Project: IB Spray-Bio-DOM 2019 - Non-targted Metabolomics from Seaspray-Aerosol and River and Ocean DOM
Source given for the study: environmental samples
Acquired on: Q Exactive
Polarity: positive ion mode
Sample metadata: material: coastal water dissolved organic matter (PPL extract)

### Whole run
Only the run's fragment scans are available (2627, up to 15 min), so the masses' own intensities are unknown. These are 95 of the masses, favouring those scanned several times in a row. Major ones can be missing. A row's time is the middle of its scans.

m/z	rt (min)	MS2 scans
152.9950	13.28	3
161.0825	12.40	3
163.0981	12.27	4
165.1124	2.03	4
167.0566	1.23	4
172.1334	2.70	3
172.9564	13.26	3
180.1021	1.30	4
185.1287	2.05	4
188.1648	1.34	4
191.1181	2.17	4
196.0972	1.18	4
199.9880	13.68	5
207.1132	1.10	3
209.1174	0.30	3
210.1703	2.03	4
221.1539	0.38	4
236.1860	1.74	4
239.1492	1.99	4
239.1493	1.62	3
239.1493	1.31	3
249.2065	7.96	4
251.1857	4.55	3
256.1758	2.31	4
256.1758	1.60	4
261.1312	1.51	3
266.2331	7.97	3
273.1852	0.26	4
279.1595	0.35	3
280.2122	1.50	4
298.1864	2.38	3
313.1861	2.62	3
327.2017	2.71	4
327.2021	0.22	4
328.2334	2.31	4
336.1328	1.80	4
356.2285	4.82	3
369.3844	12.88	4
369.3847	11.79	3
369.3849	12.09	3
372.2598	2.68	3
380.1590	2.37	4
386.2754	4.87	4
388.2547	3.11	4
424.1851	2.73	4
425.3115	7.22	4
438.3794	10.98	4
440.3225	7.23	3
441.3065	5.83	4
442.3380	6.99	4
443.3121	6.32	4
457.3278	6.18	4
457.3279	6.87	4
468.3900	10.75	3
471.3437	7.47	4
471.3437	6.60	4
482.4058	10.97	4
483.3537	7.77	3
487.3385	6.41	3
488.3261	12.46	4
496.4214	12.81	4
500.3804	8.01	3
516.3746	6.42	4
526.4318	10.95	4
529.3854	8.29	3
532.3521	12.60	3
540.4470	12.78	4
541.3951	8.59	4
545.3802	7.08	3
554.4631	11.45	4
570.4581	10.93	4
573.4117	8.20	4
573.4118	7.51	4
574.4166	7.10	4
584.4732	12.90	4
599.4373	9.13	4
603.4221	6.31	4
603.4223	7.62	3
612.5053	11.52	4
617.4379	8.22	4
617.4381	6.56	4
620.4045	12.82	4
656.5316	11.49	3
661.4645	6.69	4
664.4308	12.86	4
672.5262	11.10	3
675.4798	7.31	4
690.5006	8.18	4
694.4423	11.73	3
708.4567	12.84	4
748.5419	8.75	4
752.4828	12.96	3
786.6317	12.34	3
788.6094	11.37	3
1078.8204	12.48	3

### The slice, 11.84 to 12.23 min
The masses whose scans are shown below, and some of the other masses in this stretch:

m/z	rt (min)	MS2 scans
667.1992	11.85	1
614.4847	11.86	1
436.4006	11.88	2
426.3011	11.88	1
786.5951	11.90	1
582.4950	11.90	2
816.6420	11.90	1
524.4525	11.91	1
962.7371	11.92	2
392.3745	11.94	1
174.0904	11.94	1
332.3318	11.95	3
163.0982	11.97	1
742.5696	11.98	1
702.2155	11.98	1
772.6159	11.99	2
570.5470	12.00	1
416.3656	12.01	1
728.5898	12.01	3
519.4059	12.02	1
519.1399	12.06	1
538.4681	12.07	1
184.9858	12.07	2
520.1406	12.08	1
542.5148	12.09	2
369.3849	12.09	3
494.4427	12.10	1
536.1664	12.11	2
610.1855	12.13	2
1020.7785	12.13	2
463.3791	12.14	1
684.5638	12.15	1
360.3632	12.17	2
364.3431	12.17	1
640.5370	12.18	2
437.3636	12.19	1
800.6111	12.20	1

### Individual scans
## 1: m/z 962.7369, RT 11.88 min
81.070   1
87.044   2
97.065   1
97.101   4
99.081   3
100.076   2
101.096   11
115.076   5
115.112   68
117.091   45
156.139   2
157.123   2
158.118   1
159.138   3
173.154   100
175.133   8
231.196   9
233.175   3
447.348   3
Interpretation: Ion formula probably C49H104NO16+. Estimated probability 0.50.
Possible structures for C49H100O16 [M+NH4]+ (probability): CCCCOCC(C)OCC(C)OCC(C)OCC(C)OCC(C)OCC(C)OCC(C)OCC(C)OCC(C)OCC(C)OCC(C)OCC(C)OCC(C)OCC(C)OCC(C)O (in silico) (0.13) | not listed (0.87)
Annotated peaks: 97.101 C7H13+ | 101.096 C6H13O+ | 115.076 C6H11O2+ | 115.112 C7H15O+ | 117.091 C6H13O2+ | 173.154 C10H21O2+ | 175.133 C9H19O3+ | 231.196 C13H27O3+

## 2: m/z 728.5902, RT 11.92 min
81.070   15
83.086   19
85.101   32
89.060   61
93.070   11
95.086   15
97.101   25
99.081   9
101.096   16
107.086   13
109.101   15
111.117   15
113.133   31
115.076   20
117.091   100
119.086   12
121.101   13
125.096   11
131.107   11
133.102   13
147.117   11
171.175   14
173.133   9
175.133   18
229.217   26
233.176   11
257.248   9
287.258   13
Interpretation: Likely formula C38H78O11 ([M+NH4]+, ion C38H82NO11+). Estimated probability 0.84. Class: Organooxygen compounds. This scan alone may not settle the call.
Possible structures for C38H78O11 [M+NH4]+ (probability): CCCCCCCCOC(C)COC(C)COC(C)COC(C)COC(C)COC(C)COC(C)COC(C)COC(C)COC(C)CO (0.12) | CCCCCCCCOCC(C)OCC(C)OCC(C)OCC(C)OCC(C)OCC(C)OCC(C)OCC(C)OCC(C)OCC(C)O (in silico) (0.10) | not listed (0.78)
Annotated peaks: 81.070 C6H9+ | 83.086 C6H11+ | 85.101 C6H13+ | 93.070 C7H9+ | 95.086 C7H11+ | 97.101 C7H13+ | 99.081 C6H11O+ | 101.096 C6H13O+ | 107.086 C8H11+ | 109.101 C8H13+ | 111.117 C8H15+ | 113.133 C8H17+ | 115.076 C6H11O2+ | 117.091 C6H13O2+ | 119.086 C9H11+ | 121.101 C9H13+ | 125.096 C8H13O+ | 131.107 C7H15O2+ | 147.117 C11H15+ | 171.175 C11H23O+ | 173.133 C13H17+ | 175.133 C9H19O3+ | 229.217 C14H29O2+ | 233.176 C12H25O4+ | 257.248 C16H33O2+ | 287.258 C17H35O3+

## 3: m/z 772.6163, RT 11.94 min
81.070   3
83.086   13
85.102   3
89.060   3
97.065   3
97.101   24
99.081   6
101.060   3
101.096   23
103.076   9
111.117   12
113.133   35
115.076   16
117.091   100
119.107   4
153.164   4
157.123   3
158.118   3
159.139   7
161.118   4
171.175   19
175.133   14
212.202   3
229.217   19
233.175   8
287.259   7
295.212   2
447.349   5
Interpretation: Likely formula C40H82O12 ([M+NH4]+, ion C40H86NO12+). Estimated probability 0.79. Class: Organooxygen compounds.
Annotated peaks: 83.086 C6H11+ | 97.101 C7H13+ | 99.081 C6H11O+ | 101.096 C6H13O+ | 103.076 C5H11O2+ | 111.117 C8H15+ | 113.133 C8H17+ | 115.076 C6H11O2+ | 117.091 C6H13O2+ | 119.107 C6H15O2+ | 159.139 C9H19O2+ | 161.118 C8H17O3+ | 171.175 C11H23O+ | 175.133 C9H19O3+ | 229.217 C14H29O2+ | 233.175 C12H25O4+ | 287.259 C17H35O3+

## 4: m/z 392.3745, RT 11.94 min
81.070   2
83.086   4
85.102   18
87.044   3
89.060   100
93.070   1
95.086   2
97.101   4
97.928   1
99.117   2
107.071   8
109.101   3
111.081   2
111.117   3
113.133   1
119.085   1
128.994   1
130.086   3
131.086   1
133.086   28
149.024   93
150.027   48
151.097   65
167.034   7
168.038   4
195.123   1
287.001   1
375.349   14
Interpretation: Likely 2-[2-(2-hexadecoxyethoxy)ethoxy]ethanol, CCCCCCCCCCCCCCCCOCCOCCOCCO or a close isomer (C22H46O4, [M+NH4]+). Estimated probability 0.71.
Annotated peaks: 85.102 C6H13+ | 97.101 C7H13+ | 107.071 C4H11O3+ | 151.097 C6H15O4+

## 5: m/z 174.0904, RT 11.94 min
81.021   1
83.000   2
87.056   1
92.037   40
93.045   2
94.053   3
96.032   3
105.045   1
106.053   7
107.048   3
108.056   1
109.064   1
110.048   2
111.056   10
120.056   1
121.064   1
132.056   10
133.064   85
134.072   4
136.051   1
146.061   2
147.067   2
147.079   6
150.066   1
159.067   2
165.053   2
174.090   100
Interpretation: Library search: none. No confident formula. Small ions: 134.072 C7H8N3+, 132.056 C7H6N3+.

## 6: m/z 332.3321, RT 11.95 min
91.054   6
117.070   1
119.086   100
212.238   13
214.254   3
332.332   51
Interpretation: Likely dodecyl-[(4-ethylphenyl)methyl]-dimethylazanium, CCCCCCCCCCCC[N+](C)(C)Cc1ccc(CC)cc1 or a close isomer (C23H42N, [M]+). Estimated probability 0.72.
Annotated peaks: 91.054 C7H7+ | 119.086 C9H11+ | 212.238 C14H30N+ (loss of C9H12) | 332.332 C23H42N+ precursor

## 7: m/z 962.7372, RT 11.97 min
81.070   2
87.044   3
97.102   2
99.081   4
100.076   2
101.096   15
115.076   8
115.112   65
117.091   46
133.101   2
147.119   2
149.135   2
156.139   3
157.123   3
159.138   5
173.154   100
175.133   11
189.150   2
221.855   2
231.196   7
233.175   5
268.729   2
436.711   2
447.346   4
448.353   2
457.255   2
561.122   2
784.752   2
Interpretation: Ion formula probably C49H104NO16+. Estimated probability 0.50.
Possible structures for C49H100O16 [M+NH4]+ (probability): CCCCOCC(C)OCC(C)OCC(C)OCC(C)OCC(C)OCC(C)OCC(C)OCC(C)OCC(C)OCC(C)OCC(C)OCC(C)OCC(C)OCC(C)OCC(C)O (in silico) (0.13) | not listed (0.87)
Annotated peaks: 101.096 C6H13O+ | 115.076 C6H11O2+ | 115.112 C7H15O+ | 117.091 C6H13O2+ | 159.138 C9H19O2+ | 173.154 C10H21O2+ | 175.133 C9H19O3+ | 231.196 C13H27O3+ | 233.175 C12H25O4+

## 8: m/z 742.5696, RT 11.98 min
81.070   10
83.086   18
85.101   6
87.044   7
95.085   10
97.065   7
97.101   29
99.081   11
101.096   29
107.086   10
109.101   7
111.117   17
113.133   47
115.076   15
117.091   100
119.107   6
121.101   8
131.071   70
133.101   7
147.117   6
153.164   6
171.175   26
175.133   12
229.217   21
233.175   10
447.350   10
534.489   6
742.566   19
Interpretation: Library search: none. No confident formula. Small ions: 171.175 C11H23O+, 153.164 C11H21+, 147.117 C11H15+, 131.071 C6H11O3+, 121.101 C9H13+, 119.107 C6H15O2+, 117.091 C6H13O2+, 115.076 C6H11O2+, 113.133 C8H17+, 111.117 C8H15+, 109.101 C8H13+, 107.086 C8H11+, 101.096 C6H13O+, 99.081 C6H11O+, 97.101 C7H13+, 97.065 C6H9O+, 95.085 C7H11+, 87.044 C4H7O2+, 85.101 C6H13+, 83.086 C6H11+, 81.070 C6H9+.

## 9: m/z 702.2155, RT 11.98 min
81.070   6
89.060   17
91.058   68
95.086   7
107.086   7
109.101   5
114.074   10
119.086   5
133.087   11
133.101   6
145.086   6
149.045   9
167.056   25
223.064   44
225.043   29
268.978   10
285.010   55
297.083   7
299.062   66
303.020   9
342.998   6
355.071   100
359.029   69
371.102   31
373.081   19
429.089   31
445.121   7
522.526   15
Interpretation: Likely siloxane background ion. Estimated probability 0.95.

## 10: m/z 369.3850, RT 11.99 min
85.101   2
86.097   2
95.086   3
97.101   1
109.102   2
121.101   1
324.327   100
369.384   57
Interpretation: Likely Stearamidopropyl dimethylamine, CCCCCCCCCCCCCCCCCC(=O)NCCCN(C)C or a close isomer (C23H48N2O, [M+H]+). Estimated probability 0.81.
Annotated peaks: 324.327 C21H42NO+ (loss of C2H7N) | 369.384 C23H49N2O+ precursor

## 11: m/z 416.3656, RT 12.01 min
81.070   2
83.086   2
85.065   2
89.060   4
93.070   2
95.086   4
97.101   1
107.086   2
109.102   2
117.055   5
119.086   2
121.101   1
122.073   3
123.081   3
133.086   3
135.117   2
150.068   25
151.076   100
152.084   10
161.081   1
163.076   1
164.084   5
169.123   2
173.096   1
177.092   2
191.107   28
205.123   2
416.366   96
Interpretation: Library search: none. No confident formula. Small ions: 151.076 C9H11O2+, 117.055 C5H9O3+.

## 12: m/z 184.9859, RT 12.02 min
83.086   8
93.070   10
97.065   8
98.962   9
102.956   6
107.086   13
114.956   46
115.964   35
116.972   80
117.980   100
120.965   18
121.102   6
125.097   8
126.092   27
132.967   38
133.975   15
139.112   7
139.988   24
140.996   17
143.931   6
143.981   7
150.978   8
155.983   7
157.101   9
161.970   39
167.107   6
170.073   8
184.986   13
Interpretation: Likely inorganic or metal-containing ion. Estimated probability 0.80.

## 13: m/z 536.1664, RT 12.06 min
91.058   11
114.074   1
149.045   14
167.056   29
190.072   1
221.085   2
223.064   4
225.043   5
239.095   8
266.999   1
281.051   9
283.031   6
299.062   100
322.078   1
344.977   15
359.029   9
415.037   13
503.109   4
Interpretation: Likely siloxane background ion. Estimated probability 0.95.

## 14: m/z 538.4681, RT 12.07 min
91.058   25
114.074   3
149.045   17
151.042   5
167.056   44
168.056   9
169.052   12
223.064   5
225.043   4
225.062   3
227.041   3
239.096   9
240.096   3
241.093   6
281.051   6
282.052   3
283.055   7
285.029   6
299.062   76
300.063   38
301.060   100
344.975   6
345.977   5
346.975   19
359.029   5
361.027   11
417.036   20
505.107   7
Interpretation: Ion formula C29H64NO7+; adduct and structure open. This scan alone may not settle the call. Some main peaks are unassigned, so the spectrum may be mixed.

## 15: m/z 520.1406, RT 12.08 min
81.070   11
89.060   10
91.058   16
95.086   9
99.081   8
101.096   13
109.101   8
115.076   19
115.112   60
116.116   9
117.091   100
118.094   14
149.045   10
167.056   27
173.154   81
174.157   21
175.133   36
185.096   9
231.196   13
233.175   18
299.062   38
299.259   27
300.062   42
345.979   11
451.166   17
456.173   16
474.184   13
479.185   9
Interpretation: Likely siloxane background ion. This scan alone may not settle the call. Estimated probability 0.93.

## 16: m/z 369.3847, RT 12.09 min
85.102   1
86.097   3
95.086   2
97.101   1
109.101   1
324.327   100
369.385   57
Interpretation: Likely Stearamidopropyl dimethylamine, CCCCCCCCCCCCCCCCCC(=O)NCCCN(C)C or a close isomer (C23H48N2O, [M+H]+). Estimated probability 0.81.
Annotated peaks: 324.327 C21H42NO+ (loss of C2H7N) | 369.385 C23H49N2O+ precursor

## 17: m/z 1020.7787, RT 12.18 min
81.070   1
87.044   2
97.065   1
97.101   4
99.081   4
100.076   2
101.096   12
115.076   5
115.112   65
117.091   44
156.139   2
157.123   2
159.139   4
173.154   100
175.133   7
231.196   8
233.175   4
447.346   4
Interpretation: Ion formula probably C52H110NO17+. Estimated probability 0.64.
Possible structures for C52H106O17 [M+NH4]+ (probability): CCCCOCC(C)OCC(C)OCC(C)OCC(C)OCC(C)OCC(C)OCC(C)OCC(C)OCC(C)OCC(C)OCC(C)OCC(C)OCC(C)OCC(C)OCC(C)OCC(C)O (0.48) | not listed (0.52)
Annotated peaks: 97.101 C7H13+ | 101.096 C6H13O+ | 115.076 C6H11O2+ | 115.112 C7H15O+ | 117.091 C6H13O2+ | 173.154 C10H21O2+ | 175.133 C9H19O3+ | 231.196 C13H27O3+ | 233.175 C12H25O4+

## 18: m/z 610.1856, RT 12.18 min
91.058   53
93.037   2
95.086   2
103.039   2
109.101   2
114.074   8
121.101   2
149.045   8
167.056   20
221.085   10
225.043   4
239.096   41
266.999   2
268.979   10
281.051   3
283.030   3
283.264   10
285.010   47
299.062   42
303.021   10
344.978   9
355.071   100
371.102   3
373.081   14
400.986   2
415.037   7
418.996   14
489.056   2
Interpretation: Likely siloxane background ion. Estimated probability 0.95.

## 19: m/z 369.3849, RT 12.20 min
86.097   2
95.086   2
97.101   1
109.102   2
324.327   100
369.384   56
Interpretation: Likely Stearamidopropyl dimethylamine, CCCCCCCCCCCCCCCCCC(=O)NCCCN(C)C or a close isomer (C23H48N2O, [M+H]+). Estimated probability 0.81. Class: Fatty Acyls.
Annotated peaks: 324.327 C21H42NO+ (loss of C2H7N) | 369.384 C23H49N2O+ precursor

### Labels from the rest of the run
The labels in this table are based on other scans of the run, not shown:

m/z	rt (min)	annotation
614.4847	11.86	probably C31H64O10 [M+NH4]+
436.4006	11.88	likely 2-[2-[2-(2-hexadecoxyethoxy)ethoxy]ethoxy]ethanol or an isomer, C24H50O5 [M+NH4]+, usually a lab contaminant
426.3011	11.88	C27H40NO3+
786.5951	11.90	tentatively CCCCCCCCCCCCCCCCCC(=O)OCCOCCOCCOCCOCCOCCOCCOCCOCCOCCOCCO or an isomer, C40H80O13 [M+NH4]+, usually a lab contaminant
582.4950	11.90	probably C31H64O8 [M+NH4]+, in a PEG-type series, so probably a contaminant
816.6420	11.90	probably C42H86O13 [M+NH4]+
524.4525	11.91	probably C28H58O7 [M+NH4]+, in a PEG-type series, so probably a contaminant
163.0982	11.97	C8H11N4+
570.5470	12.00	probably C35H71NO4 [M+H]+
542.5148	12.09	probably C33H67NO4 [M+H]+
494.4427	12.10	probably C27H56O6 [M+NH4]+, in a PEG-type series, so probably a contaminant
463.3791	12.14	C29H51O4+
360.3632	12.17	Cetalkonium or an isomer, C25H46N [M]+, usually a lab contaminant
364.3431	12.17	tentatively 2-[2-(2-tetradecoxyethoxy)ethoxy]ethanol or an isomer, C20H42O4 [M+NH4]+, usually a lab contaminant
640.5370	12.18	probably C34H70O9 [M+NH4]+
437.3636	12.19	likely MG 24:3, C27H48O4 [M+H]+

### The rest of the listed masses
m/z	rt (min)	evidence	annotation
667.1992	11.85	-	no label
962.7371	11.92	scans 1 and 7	tentatively C49H104NO16+
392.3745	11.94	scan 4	likely 2-[2-(2-hexadecoxyethoxy)ethoxy]ethanol or an isomer, C22H46O4 [M+NH4]+, usually a lab contaminant
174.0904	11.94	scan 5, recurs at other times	no label (perhaps background, or a peak's tail)
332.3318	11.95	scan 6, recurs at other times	likely dodecyl-[(4-ethylphenyl)methyl]-dimethylazanium or an isomer, C23H42N [M]+, usually a lab contaminant (perhaps background, or a peak's tail)
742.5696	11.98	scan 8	no label
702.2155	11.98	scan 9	probably a siloxane background ion
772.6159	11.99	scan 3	probably C40H82O12 [M+NH4]+
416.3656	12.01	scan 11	no label
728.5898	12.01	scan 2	probably C38H78O11 [M+NH4]+
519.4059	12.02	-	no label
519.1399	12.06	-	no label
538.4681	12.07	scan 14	probably C29H64NO7+ (the spectrum may be mixed), in a PEG-type series, so probably a contaminant
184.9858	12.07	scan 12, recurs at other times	probably an inorganic or metal-containing ion (perhaps background, or a peak's tail)
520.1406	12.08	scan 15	probably a siloxane background ion
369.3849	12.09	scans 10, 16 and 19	likely Stearamidopropyl dimethylamine or an isomer, C23H48N2O [M+H]+, usually a lab contaminant
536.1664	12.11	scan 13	probably a siloxane background ion
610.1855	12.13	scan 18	probably a siloxane background ion
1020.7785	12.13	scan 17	tentatively C52H110NO17+
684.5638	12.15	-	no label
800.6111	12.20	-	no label